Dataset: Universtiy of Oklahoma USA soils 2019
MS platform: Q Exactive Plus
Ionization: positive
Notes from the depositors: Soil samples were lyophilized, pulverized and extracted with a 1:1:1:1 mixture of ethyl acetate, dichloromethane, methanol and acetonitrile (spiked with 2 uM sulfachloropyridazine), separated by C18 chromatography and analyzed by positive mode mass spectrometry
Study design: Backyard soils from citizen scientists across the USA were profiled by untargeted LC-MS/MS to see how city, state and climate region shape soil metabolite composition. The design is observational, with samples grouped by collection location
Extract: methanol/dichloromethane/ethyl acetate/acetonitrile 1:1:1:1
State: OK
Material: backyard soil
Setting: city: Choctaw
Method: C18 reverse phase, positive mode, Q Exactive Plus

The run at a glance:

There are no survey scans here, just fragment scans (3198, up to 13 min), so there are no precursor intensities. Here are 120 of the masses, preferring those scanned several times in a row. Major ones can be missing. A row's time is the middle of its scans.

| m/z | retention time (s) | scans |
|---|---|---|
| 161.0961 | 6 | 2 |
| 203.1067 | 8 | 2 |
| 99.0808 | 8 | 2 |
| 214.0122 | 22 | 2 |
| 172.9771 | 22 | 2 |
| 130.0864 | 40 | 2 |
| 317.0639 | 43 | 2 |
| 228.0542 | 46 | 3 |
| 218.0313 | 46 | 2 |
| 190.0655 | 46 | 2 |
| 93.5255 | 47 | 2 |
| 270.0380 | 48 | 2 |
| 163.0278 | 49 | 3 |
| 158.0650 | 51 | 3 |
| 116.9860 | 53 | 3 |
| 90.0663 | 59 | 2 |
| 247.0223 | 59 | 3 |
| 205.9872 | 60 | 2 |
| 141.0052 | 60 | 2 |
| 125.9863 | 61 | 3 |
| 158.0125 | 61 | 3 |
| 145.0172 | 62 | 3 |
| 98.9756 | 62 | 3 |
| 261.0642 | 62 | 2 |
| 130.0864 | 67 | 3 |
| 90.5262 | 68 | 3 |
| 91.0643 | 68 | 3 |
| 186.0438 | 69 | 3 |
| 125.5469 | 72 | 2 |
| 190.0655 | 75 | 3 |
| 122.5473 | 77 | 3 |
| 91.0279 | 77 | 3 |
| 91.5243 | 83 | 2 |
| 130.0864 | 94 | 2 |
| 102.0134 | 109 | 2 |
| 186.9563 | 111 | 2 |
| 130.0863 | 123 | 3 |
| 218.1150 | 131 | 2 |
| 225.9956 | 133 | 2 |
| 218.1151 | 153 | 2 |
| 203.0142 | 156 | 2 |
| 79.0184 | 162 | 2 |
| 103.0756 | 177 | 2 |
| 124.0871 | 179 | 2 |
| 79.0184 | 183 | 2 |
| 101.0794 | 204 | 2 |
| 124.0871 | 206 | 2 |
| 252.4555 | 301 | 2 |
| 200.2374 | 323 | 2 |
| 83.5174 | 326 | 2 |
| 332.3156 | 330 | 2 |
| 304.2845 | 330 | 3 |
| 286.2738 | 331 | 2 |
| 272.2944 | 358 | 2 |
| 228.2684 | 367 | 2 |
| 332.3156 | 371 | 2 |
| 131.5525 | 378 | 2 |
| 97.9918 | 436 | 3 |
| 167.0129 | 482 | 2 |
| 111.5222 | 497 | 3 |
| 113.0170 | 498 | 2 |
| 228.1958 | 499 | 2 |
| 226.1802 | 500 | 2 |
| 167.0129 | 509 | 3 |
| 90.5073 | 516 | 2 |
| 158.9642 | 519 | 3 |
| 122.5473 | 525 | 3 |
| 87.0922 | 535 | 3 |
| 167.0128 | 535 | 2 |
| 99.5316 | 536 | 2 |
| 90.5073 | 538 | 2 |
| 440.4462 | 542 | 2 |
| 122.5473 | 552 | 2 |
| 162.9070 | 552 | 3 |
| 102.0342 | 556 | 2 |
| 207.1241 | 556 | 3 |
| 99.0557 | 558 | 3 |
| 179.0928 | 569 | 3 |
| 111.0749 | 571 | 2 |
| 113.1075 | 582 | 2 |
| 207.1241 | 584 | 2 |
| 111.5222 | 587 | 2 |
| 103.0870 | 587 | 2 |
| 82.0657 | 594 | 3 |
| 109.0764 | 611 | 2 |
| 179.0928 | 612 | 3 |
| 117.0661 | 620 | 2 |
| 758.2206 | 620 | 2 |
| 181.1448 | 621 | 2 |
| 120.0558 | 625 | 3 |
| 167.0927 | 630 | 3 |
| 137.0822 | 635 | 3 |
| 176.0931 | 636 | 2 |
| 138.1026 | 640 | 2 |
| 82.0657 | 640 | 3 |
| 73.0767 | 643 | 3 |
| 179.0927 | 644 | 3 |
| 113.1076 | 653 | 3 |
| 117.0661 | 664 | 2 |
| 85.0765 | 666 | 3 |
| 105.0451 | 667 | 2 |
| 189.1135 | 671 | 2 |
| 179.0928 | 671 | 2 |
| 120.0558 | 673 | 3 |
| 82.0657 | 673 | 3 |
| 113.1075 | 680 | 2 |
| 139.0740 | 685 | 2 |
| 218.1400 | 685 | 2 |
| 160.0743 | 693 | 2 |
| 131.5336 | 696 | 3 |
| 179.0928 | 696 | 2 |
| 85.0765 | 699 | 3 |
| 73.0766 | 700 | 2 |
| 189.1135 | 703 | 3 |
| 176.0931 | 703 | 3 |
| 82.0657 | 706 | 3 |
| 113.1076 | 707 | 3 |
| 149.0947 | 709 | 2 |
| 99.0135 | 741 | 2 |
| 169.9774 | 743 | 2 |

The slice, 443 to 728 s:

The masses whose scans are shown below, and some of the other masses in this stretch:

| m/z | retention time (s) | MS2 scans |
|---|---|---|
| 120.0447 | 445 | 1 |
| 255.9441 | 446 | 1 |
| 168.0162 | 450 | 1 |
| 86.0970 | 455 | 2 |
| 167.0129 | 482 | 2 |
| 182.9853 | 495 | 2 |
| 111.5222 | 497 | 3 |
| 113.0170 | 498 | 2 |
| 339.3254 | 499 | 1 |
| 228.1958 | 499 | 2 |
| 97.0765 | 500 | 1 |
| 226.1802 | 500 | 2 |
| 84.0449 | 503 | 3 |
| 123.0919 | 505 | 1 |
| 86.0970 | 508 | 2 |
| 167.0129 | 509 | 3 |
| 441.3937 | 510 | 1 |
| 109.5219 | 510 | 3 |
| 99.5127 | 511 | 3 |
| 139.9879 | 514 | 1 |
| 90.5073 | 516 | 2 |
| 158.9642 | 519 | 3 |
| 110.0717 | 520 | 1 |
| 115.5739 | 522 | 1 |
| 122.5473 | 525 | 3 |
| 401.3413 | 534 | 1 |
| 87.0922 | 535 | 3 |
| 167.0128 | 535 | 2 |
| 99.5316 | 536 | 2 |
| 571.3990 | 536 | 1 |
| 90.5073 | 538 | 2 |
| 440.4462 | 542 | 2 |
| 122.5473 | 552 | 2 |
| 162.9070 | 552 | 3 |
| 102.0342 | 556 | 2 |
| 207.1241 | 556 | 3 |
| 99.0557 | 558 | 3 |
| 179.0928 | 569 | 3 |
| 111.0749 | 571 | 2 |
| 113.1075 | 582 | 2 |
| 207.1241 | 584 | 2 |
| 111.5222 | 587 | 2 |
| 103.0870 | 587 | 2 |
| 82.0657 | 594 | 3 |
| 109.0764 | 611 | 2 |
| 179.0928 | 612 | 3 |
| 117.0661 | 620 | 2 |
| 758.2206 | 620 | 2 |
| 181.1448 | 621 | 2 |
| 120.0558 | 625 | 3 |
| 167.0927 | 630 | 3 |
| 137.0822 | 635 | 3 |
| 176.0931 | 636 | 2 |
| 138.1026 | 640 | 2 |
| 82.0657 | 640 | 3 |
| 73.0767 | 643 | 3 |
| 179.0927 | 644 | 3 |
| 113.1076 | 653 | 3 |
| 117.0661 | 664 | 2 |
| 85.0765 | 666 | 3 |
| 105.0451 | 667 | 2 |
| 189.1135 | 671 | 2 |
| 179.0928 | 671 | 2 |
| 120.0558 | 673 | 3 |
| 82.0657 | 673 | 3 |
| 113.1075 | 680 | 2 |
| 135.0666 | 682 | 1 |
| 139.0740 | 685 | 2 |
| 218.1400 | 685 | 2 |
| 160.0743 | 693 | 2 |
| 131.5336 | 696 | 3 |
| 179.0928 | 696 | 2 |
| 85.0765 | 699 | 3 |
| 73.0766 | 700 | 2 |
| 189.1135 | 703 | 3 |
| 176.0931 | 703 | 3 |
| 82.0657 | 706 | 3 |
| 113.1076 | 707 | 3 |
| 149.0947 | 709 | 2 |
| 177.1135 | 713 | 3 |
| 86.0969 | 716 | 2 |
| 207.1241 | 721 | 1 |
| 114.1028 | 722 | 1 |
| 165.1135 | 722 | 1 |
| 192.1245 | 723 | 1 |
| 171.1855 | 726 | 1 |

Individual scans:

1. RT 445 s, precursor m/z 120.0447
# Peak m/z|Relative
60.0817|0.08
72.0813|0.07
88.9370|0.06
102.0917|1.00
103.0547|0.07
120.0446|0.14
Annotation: Best ion formula, uncertain: C7H6NO+.

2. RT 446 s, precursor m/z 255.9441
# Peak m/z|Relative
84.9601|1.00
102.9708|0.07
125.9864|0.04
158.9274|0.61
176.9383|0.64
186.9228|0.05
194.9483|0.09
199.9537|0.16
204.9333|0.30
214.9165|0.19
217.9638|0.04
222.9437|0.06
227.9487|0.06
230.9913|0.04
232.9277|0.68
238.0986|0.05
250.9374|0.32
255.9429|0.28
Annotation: Likely inorganic or metal-containing ion.

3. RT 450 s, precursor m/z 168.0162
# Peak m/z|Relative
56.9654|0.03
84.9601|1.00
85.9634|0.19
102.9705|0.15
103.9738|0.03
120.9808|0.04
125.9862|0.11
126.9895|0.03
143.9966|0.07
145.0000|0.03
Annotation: Likely inorganic or metal-containing ion.

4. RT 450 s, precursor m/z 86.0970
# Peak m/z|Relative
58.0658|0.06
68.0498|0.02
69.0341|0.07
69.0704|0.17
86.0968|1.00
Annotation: C5H12N+; most likely C5H11N as [M+H]+. No structure assigned.
Ranked candidates for C5H11N [M+H]+:
Piperidine, C1CCNCC1 41%
3-methylbutan-1-imine, CC(C)CC=N 10%
2-methylbutan-1-imine, CCC(C)C=N 4%
other 45%
Assigned peaks:
86.0968 C5H12N+ (precursor)
69.0704 C5H9+ (loss of NH3)
58.0658 C3H8N+ (loss of C2H4)

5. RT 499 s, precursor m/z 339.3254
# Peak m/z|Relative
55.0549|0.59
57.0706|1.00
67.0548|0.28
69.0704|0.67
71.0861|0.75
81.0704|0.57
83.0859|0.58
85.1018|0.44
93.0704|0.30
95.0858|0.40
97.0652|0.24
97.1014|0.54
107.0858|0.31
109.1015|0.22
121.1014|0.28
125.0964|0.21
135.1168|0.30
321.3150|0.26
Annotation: C22H43O2+; most likely C22H44O3 as [M+H-H2O]+. No structure assigned. Class: Fatty Acyls.
Assigned peaks:
321.3150 C22H41O+ (loss of H2O)
135.1168 C10H15+
125.0964 C8H13O+
121.1014 C9H13+
109.1015 C8H13+
107.0858 C8H11+
97.1014 C7H13+
97.0652 C6H9O+
95.0858 C7H11+
93.0704 C7H9+
85.1018 C6H13+
83.0859 C6H11+
81.0704 C6H9+
71.0861 C5H11+
69.0704 C5H9+
67.0548 C5H7+
57.0706 C4H9+
55.0549 C4H7+

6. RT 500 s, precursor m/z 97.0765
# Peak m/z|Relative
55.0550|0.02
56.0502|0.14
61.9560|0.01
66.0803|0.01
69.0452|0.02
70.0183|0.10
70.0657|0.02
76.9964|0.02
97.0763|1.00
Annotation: Best ion formula, uncertain: C5H9N2+.
Assigned peaks:
97.0763 C5H9N2+ (precursor)
70.0657 C4H8N+ (loss of HCN)
69.0452 C3H5N2+ (loss of C2H4)
56.0502 C3H6N+ (loss of C2H3N)
55.0550 C4H7+ (loss of CH2N2)

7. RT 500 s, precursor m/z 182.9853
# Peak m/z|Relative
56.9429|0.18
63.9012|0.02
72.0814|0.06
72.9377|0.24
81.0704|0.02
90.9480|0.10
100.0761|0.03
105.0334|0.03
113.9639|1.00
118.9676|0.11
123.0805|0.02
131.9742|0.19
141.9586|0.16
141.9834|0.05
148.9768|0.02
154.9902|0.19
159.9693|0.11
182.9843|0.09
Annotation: Likely inorganic or metal-containing ion.

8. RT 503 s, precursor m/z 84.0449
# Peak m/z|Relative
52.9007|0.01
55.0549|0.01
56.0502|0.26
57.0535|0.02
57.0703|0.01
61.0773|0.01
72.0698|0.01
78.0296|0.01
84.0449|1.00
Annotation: Candidate ion formulas, none certain: C4H6NO+ 0.15. Precursor loses CO to 56.0502. Small ions: 56.0502 C3H6N+.

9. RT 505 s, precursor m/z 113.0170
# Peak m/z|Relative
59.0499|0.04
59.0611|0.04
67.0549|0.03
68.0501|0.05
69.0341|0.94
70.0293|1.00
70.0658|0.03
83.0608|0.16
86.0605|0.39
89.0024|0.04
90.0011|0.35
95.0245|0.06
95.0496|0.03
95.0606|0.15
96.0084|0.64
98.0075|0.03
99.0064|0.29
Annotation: Unassigned.

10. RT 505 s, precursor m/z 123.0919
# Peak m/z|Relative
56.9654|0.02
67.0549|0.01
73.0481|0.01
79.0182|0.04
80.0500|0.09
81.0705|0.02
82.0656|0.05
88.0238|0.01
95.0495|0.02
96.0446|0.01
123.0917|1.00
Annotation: Ion formula C7H11N2+; adduct and structure open. This scan alone may not settle the call.
Assigned peaks:
123.0917 C7H11N2+ (precursor)
82.0656 C5H8N+ (loss of C2H3N)
81.0705 C6H9+ (loss of CH2N2)
80.0500 C5H6N+ (loss of C2H5N)
67.0549 C5H7+ (loss of C2H4N2)

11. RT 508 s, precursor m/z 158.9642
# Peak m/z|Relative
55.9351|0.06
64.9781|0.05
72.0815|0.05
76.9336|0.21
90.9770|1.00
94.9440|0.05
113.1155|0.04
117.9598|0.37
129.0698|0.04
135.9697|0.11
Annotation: Likely salt cluster ion.

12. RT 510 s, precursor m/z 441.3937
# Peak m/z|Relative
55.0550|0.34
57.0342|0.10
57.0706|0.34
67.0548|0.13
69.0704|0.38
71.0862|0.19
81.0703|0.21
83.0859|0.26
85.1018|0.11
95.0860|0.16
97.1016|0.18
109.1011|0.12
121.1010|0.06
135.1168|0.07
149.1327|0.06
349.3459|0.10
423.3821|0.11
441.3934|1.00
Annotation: Tentatively the lipid MG 24:1 (C27H52O4, [M+H]+).
Assigned peaks:
441.3934 C27H53O4+ (precursor)
423.3821 C27H51O3+ (loss of H2O)
349.3459 C24H45O+ (loss of C3H8O3)
149.1327 C11H17+
135.1168 C10H15+
121.1010 C9H13+
109.1011 C8H13+
97.1016 C7H13+
95.0860 C7H11+
85.1018 C6H13+
83.0859 C6H11+
81.0703 C6H9+
71.0862 C5H11+
69.0704 C5H9+
67.0548 C5H7+
57.0706 C4H9+
57.0342 C3H5O+
55.0550 C4H7+

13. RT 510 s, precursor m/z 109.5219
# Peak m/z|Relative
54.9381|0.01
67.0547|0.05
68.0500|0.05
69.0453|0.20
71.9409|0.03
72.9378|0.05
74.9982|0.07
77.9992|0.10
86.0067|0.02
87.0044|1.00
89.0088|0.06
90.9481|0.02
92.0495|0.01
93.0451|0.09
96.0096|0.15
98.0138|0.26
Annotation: Unknown.

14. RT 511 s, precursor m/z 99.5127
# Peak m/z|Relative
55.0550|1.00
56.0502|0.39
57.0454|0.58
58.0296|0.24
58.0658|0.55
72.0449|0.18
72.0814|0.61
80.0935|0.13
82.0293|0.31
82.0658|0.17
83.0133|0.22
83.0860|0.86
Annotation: Unassigned.

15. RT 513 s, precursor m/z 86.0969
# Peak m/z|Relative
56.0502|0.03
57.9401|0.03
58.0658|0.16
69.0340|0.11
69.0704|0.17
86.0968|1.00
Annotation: C5H12N+; most likely C5H11N as [M+H]+. No structure assigned.
Ranked candidates for C5H11N [M+H]+:
Piperidine, C1CCNCC1 40%
3-methylbutan-1-imine, CC(C)CC=N 10%
2-methylbutan-1-imine, CCC(C)C=N 4%
other 46%
Assigned peaks:
86.0968 C5H12N+ (precursor)
69.0704 C5H9+ (loss of NH3)
58.0658 C3H8N+ (loss of C2H4)
56.0502 C3H6N+ (loss of C2H6)

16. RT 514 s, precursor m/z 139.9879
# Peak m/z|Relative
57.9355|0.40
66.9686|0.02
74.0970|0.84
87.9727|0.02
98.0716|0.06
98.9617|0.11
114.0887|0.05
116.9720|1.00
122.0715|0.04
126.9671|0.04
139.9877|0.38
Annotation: Likely inorganic or metal-containing ion. This scan alone may not settle the call.

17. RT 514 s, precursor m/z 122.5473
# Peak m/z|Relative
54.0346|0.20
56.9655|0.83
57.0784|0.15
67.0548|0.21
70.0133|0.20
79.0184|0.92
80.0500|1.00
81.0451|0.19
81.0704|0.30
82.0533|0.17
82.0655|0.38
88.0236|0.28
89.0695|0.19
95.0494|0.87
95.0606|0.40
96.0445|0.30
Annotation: Not annotated.

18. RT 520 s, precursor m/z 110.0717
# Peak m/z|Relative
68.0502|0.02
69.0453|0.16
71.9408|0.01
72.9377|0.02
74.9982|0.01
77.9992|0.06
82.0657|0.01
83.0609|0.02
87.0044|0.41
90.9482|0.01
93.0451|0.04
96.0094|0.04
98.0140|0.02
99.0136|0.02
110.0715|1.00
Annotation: Best ion formula, uncertain: C5H8N3+.

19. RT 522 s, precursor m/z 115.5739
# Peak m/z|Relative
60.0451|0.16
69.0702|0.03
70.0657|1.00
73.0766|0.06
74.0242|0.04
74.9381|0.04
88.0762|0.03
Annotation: Unknown.

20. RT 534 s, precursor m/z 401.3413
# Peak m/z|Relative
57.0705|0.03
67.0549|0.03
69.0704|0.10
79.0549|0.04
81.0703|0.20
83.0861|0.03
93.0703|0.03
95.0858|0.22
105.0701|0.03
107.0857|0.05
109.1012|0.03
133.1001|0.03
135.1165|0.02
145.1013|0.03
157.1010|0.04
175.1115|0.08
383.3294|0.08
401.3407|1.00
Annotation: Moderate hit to 7-Oxocholesterol, CC(C)CCCC(C)C1CCC2C3C(=O)C=C4CC(O)CCC4(C)C3CCC12C; C27H44O2 as [M+H]+. The formula is firmer than the structure. Belongs to Steroids and steroid derivatives.
Assigned peaks:
401.3407 C27H45O2+ (precursor)
175.1115 C12H15O+
157.1010 C12H13+
145.1013 C11H13+
135.1165 C10H15+
109.1012 C8H13+
107.0857 C8H11+
105.0701 C8H9+
95.0858 C7H11+
93.0703 C7H9+
83.0861 C6H11+
81.0703 C6H9+
79.0549 C6H7+
69.0704 C5H9+
67.0549 C5H7+
57.0705 C4H9+

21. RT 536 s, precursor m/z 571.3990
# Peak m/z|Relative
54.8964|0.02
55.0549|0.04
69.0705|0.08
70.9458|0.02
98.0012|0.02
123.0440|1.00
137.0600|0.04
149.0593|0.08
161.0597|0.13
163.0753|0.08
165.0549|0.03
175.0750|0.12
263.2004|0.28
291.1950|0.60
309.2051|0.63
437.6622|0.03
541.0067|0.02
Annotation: Ion formula C35H55O6+; adduct and structure open. Class: Benzene and substituted derivatives.
Assigned peaks:
291.1950 C18H27O3+
263.2004 C17H27O2+
175.0750 C11H11O2+
163.0753 C10H11O2+
161.0597 C10H9O2+
149.0593 C9H9O2+
123.0440 C7H7O2+
69.0705 C5H9+

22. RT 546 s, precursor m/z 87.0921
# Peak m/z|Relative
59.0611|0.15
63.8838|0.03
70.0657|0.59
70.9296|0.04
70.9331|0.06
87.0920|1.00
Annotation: Ion formula C4H11N2+; adduct and structure open.
Ranked candidates for C4H10N2 [M+H]+:
2-methylcyclopropane-1,1-diamine, CC1CC1(N)N 8%
2-methylazetidin-2-amine, CC1(N)CCN1 5%
1,3-dimethylaziridin-2-amine, CC1C(N)N1C 5%
other 82%
Assigned peaks:
87.0920 C4H11N2+ (precursor)
70.0657 C4H8N+ (loss of NH3)
59.0611 C2H7N2+ (loss of C2H4)

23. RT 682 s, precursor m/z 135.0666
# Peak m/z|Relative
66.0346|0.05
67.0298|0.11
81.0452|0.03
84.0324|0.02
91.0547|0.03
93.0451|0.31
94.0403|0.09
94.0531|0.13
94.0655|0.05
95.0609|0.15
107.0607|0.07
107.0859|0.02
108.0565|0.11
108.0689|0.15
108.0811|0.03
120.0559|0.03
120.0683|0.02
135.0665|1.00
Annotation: Ion formula C6H7N4+; adduct and structure open.
Assigned peaks:
135.0665 C6H7N4+ (precursor)
108.0565 C5H6N3+ (loss of HCN)
95.0609 C5H7N2+ (loss of CN2)
94.0531 C5H6N2+•
94.0403 C4H4N3+ (loss of C2H3N)
93.0451 C5H5N2+ (loss of CH2N2)
81.0452 C4H5N2+ (loss of C2H2N2)
67.0298 C3H3N2+ (loss of C3H4N2)
66.0346 C4H4N+ (loss of C2H3N3)

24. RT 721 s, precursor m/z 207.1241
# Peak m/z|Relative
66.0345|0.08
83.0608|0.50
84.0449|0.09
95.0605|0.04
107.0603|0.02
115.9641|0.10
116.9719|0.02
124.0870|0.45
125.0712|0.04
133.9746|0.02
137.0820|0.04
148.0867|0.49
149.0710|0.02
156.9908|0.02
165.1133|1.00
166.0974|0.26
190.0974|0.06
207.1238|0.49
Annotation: Ion formula C10H15N4O+; adduct and structure open.
Assigned peaks:
207.1238 C10H15N4O+ (precursor)
190.0974 C10H12N3O+ (loss of NH3)
166.0974 C8H12N3O+ (loss of C2H3N)
165.1133 C8H13N4+ (loss of C2H2O)
148.0867 C8H10N3+ (loss of C2H5NO)
137.0820 C6H9N4+ (loss of C4H6O)
125.0712 C6H9N2O+ (loss of C4H6N2)
124.0870 C6H10N3+ (loss of C4H5NO)
84.0449 C4H6NO+
83.0608 C4H7N2+
66.0345 C4H4N+

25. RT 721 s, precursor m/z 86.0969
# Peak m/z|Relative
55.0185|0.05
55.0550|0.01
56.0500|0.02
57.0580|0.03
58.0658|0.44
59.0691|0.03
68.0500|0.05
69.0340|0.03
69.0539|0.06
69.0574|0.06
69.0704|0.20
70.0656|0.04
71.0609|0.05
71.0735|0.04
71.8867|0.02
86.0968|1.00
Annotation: Ion formula C5H12N+; adduct and structure open. Class: Organonitrogen compounds. May be an in-source fragment.
Assigned peaks:
86.0968 C5H12N+ (precursor)
70.0656 C4H8N+ (loss of CH4)
69.0704 C5H9+ (loss of NH3)
58.0658 C3H8N+ (loss of C2H4)

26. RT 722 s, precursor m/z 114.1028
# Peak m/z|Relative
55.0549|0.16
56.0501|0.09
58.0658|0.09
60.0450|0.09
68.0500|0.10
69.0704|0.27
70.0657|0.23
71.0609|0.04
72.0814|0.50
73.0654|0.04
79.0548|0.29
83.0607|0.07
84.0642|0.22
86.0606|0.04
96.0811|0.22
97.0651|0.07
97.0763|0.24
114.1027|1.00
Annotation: Ion formula C5H12N3+; adduct and structure open.
Assigned peaks:
114.1027 C5H12N3+ (precursor)
97.0763 C5H9N2+ (loss of NH3)
83.0607 C4H7N2+ (loss of CH5N)
72.0814 C4H10N+ (loss of CH2N2)
71.0609 C3H7N2+ (loss of C2H5N)
70.0657 C4H8N+ (loss of CH4N2)
68.0500 C4H6N+ (loss of CH6N2)
58.0658 C3H8N+ (loss of C2H4N2)
56.0501 C3H6N+ (loss of C2H6N2)
55.0549 C4H7+ (loss of CH5N3)

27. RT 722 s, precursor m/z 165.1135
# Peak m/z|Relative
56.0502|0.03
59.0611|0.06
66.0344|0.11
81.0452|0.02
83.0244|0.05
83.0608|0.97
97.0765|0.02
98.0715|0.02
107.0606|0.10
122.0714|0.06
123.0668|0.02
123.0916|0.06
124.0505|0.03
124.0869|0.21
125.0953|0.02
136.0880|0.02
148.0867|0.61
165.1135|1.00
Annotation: Ion formula C8H13N4+; adduct and structure open.
Assigned peaks:
165.1135 C8H13N4+ (precursor)
148.0867 C8H10N3+ (loss of NH3)
124.0869 C6H10N3+ (loss of C2H3N)
123.0916 C7H11N2+ (loss of CH2N2)
122.0714 C6H8N3+ (loss of C2H5N)
107.0606 C6H7N2+ (loss of C2H6N2)
83.0608 C4H7N2+ (loss of C4H6N2)
66.0344 C4H4N+ (loss of C4H9N3)
59.0611 C2H7N2+

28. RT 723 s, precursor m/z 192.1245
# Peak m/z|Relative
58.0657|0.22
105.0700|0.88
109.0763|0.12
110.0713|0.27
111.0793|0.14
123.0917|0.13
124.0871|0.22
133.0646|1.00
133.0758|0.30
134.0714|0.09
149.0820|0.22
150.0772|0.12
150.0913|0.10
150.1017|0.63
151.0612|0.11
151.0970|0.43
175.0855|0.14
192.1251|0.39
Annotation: Ion formula C9H14N5+; adduct and structure open.
Assigned peaks:
192.1251 C9H14N5+ (precursor)
150.0772 C6H8N5+ (loss of C3H6)
149.0820 C7H9N4+ (loss of C2H5N)
134.0714 C7H8N3+ (loss of C2H6N2)
133.0758 C8H9N2+ (loss of CH5N3)
133.0646 C7H7N3+•
124.0871 C6H10N3+ (loss of C3H4N2)
123.0917 C7H11N2+ (loss of C2H3N3)
110.0713 C5H8N3+ (loss of C4H6N2)
109.0763 C6H9N2+ (loss of C3H5N3)
58.0657 C3H8N+

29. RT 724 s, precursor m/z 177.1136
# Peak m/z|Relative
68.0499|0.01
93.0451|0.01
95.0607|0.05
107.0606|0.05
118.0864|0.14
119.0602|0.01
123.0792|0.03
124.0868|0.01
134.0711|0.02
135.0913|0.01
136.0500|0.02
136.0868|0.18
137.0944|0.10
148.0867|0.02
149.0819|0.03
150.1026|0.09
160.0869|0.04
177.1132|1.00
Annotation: Ion formula C9H13N4+; adduct and structure open.
Assigned peaks:
177.1132 C9H13N4+ (precursor)
160.0869 C9H10N3+ (loss of NH3)
150.1026 C8H12N3+ (loss of HCN)
149.0819 C7H9N4+ (loss of C2H4)
148.0867 C8H10N3+ (loss of CH3N)
137.0944 C7H11N3+•
136.0868 C7H10N3+ (loss of C2H3N)
135.0913 C8H11N2+ (loss of CH2N2)
134.0711 C7H8N3+ (loss of C2H5N)
124.0868 C6H10N3+ (loss of C3H3N)
123.0792 C6H9N3+•
119.0602 C7H7N2+ (loss of C2H6N2)
107.0606 C6H7N2+ (loss of C3H6N2)
95.0607 C5H7N2+ (loss of C4H6N2)
93.0451 C5H5N2+ (loss of C4H8N2)
68.0499 C4H6N+

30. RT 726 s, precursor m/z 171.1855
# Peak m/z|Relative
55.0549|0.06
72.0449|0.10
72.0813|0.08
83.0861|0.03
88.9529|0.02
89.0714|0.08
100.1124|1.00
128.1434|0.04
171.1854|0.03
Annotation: C10H23N2+; most likely C10H22N2 as [M+H]+. No structure assigned.
Assigned peaks:
171.1854 C10H23N2+ (precursor)
100.1124 C6H14N+ (loss of C4H9N)
72.0813 C4H10N+ (loss of C6H13N)
55.0549 C4H7+

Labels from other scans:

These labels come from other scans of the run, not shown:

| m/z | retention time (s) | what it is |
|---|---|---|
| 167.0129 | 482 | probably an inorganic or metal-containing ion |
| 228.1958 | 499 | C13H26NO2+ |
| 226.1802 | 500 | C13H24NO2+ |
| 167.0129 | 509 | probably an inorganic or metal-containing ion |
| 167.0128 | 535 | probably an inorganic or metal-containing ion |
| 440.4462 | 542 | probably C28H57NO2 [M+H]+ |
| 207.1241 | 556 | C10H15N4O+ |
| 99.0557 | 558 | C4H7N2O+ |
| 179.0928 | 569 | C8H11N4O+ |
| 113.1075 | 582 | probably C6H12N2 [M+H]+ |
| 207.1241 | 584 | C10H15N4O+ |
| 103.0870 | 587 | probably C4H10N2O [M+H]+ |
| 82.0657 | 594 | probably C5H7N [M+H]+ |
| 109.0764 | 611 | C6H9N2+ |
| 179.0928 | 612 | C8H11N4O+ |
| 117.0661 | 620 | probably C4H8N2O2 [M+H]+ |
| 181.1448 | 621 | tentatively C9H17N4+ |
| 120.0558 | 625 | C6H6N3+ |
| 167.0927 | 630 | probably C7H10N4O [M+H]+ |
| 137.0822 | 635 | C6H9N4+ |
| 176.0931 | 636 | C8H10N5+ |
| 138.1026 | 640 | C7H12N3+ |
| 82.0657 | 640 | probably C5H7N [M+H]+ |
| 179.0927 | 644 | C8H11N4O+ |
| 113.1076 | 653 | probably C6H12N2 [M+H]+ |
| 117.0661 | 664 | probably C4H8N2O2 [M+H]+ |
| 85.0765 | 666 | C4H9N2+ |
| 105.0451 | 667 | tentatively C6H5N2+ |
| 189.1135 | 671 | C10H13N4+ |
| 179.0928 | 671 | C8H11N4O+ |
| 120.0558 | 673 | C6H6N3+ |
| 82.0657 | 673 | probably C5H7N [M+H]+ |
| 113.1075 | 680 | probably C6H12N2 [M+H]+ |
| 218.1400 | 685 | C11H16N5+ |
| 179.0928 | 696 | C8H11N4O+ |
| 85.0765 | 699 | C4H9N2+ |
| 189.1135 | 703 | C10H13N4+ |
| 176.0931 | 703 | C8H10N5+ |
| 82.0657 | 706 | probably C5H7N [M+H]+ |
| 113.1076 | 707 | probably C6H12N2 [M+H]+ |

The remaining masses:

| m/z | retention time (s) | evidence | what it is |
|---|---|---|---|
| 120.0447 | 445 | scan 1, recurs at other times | tentatively C7H6NO+ (perhaps background, or a peak's tail) |
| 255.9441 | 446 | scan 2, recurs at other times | probably an inorganic or metal-containing ion (perhaps background, or a peak's tail) |
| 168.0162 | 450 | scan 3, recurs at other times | probably an inorganic or metal-containing ion (perhaps background, or a peak's tail) |
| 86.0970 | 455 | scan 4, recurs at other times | probably C5H11N [M+H]+ (perhaps background, or a peak's tail) |
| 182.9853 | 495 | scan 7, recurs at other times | probably an inorganic or metal-containing ion (perhaps background, or a peak's tail) |
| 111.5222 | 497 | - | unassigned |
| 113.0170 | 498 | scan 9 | unassigned |
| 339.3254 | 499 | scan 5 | probably C22H44O3 [M+H-H2O]+ |
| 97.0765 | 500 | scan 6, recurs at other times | tentatively C5H9N2+ (perhaps background, or a peak's tail) |
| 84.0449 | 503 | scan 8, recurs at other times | unassigned (perhaps background, or a peak's tail) |
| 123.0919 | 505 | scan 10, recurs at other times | probably C7H11N2+ (perhaps background, or a peak's tail) |
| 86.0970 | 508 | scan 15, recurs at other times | probably C5H11N [M+H]+ (perhaps background, or a peak's tail) |
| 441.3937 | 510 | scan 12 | tentatively MG 24:1, C27H52O4 [M+H]+ |
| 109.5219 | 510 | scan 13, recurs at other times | unassigned (perhaps background, or a peak's tail) |
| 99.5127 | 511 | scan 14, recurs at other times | unassigned (perhaps background, or a peak's tail) |
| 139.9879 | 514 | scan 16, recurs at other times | probably an inorganic or metal-containing ion (perhaps background, or a peak's tail) |
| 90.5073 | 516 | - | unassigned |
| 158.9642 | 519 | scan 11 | probably a salt cluster ion |
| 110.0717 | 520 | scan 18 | tentatively C5H8N3+ |
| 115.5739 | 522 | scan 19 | unassigned |
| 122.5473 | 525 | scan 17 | unassigned |
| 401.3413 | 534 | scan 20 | tentatively 7-Oxocholesterol or an isomer, C27H44O2 [M+H]+ |
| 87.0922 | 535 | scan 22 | C4H11N2+ |
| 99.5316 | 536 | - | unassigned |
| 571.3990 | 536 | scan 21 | C35H55O6+ |
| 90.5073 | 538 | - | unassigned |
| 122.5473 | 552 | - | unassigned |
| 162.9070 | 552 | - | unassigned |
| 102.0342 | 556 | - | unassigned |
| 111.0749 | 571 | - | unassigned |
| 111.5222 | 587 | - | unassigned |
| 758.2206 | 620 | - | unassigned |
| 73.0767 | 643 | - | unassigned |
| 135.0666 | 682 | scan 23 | C6H7N4+ |
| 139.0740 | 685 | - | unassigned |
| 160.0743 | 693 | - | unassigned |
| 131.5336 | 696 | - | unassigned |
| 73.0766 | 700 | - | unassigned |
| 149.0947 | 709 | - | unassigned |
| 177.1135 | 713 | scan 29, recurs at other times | C9H13N4+ (perhaps background, or a peak's tail) |
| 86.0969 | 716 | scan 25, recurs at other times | C5H12N+ (perhaps background, or a peak's tail) |
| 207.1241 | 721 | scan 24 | C10H15N4O+ |
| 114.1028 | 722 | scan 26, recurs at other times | C5H12N3+ (perhaps background, or a peak's tail) |
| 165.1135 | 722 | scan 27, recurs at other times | C8H13N4+ (perhaps background, or a peak's tail) |
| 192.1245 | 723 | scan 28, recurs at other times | C9H14N5+ (perhaps background, or a peak's tail) |
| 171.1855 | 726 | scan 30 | probably C10H22N2 [M+H]+ |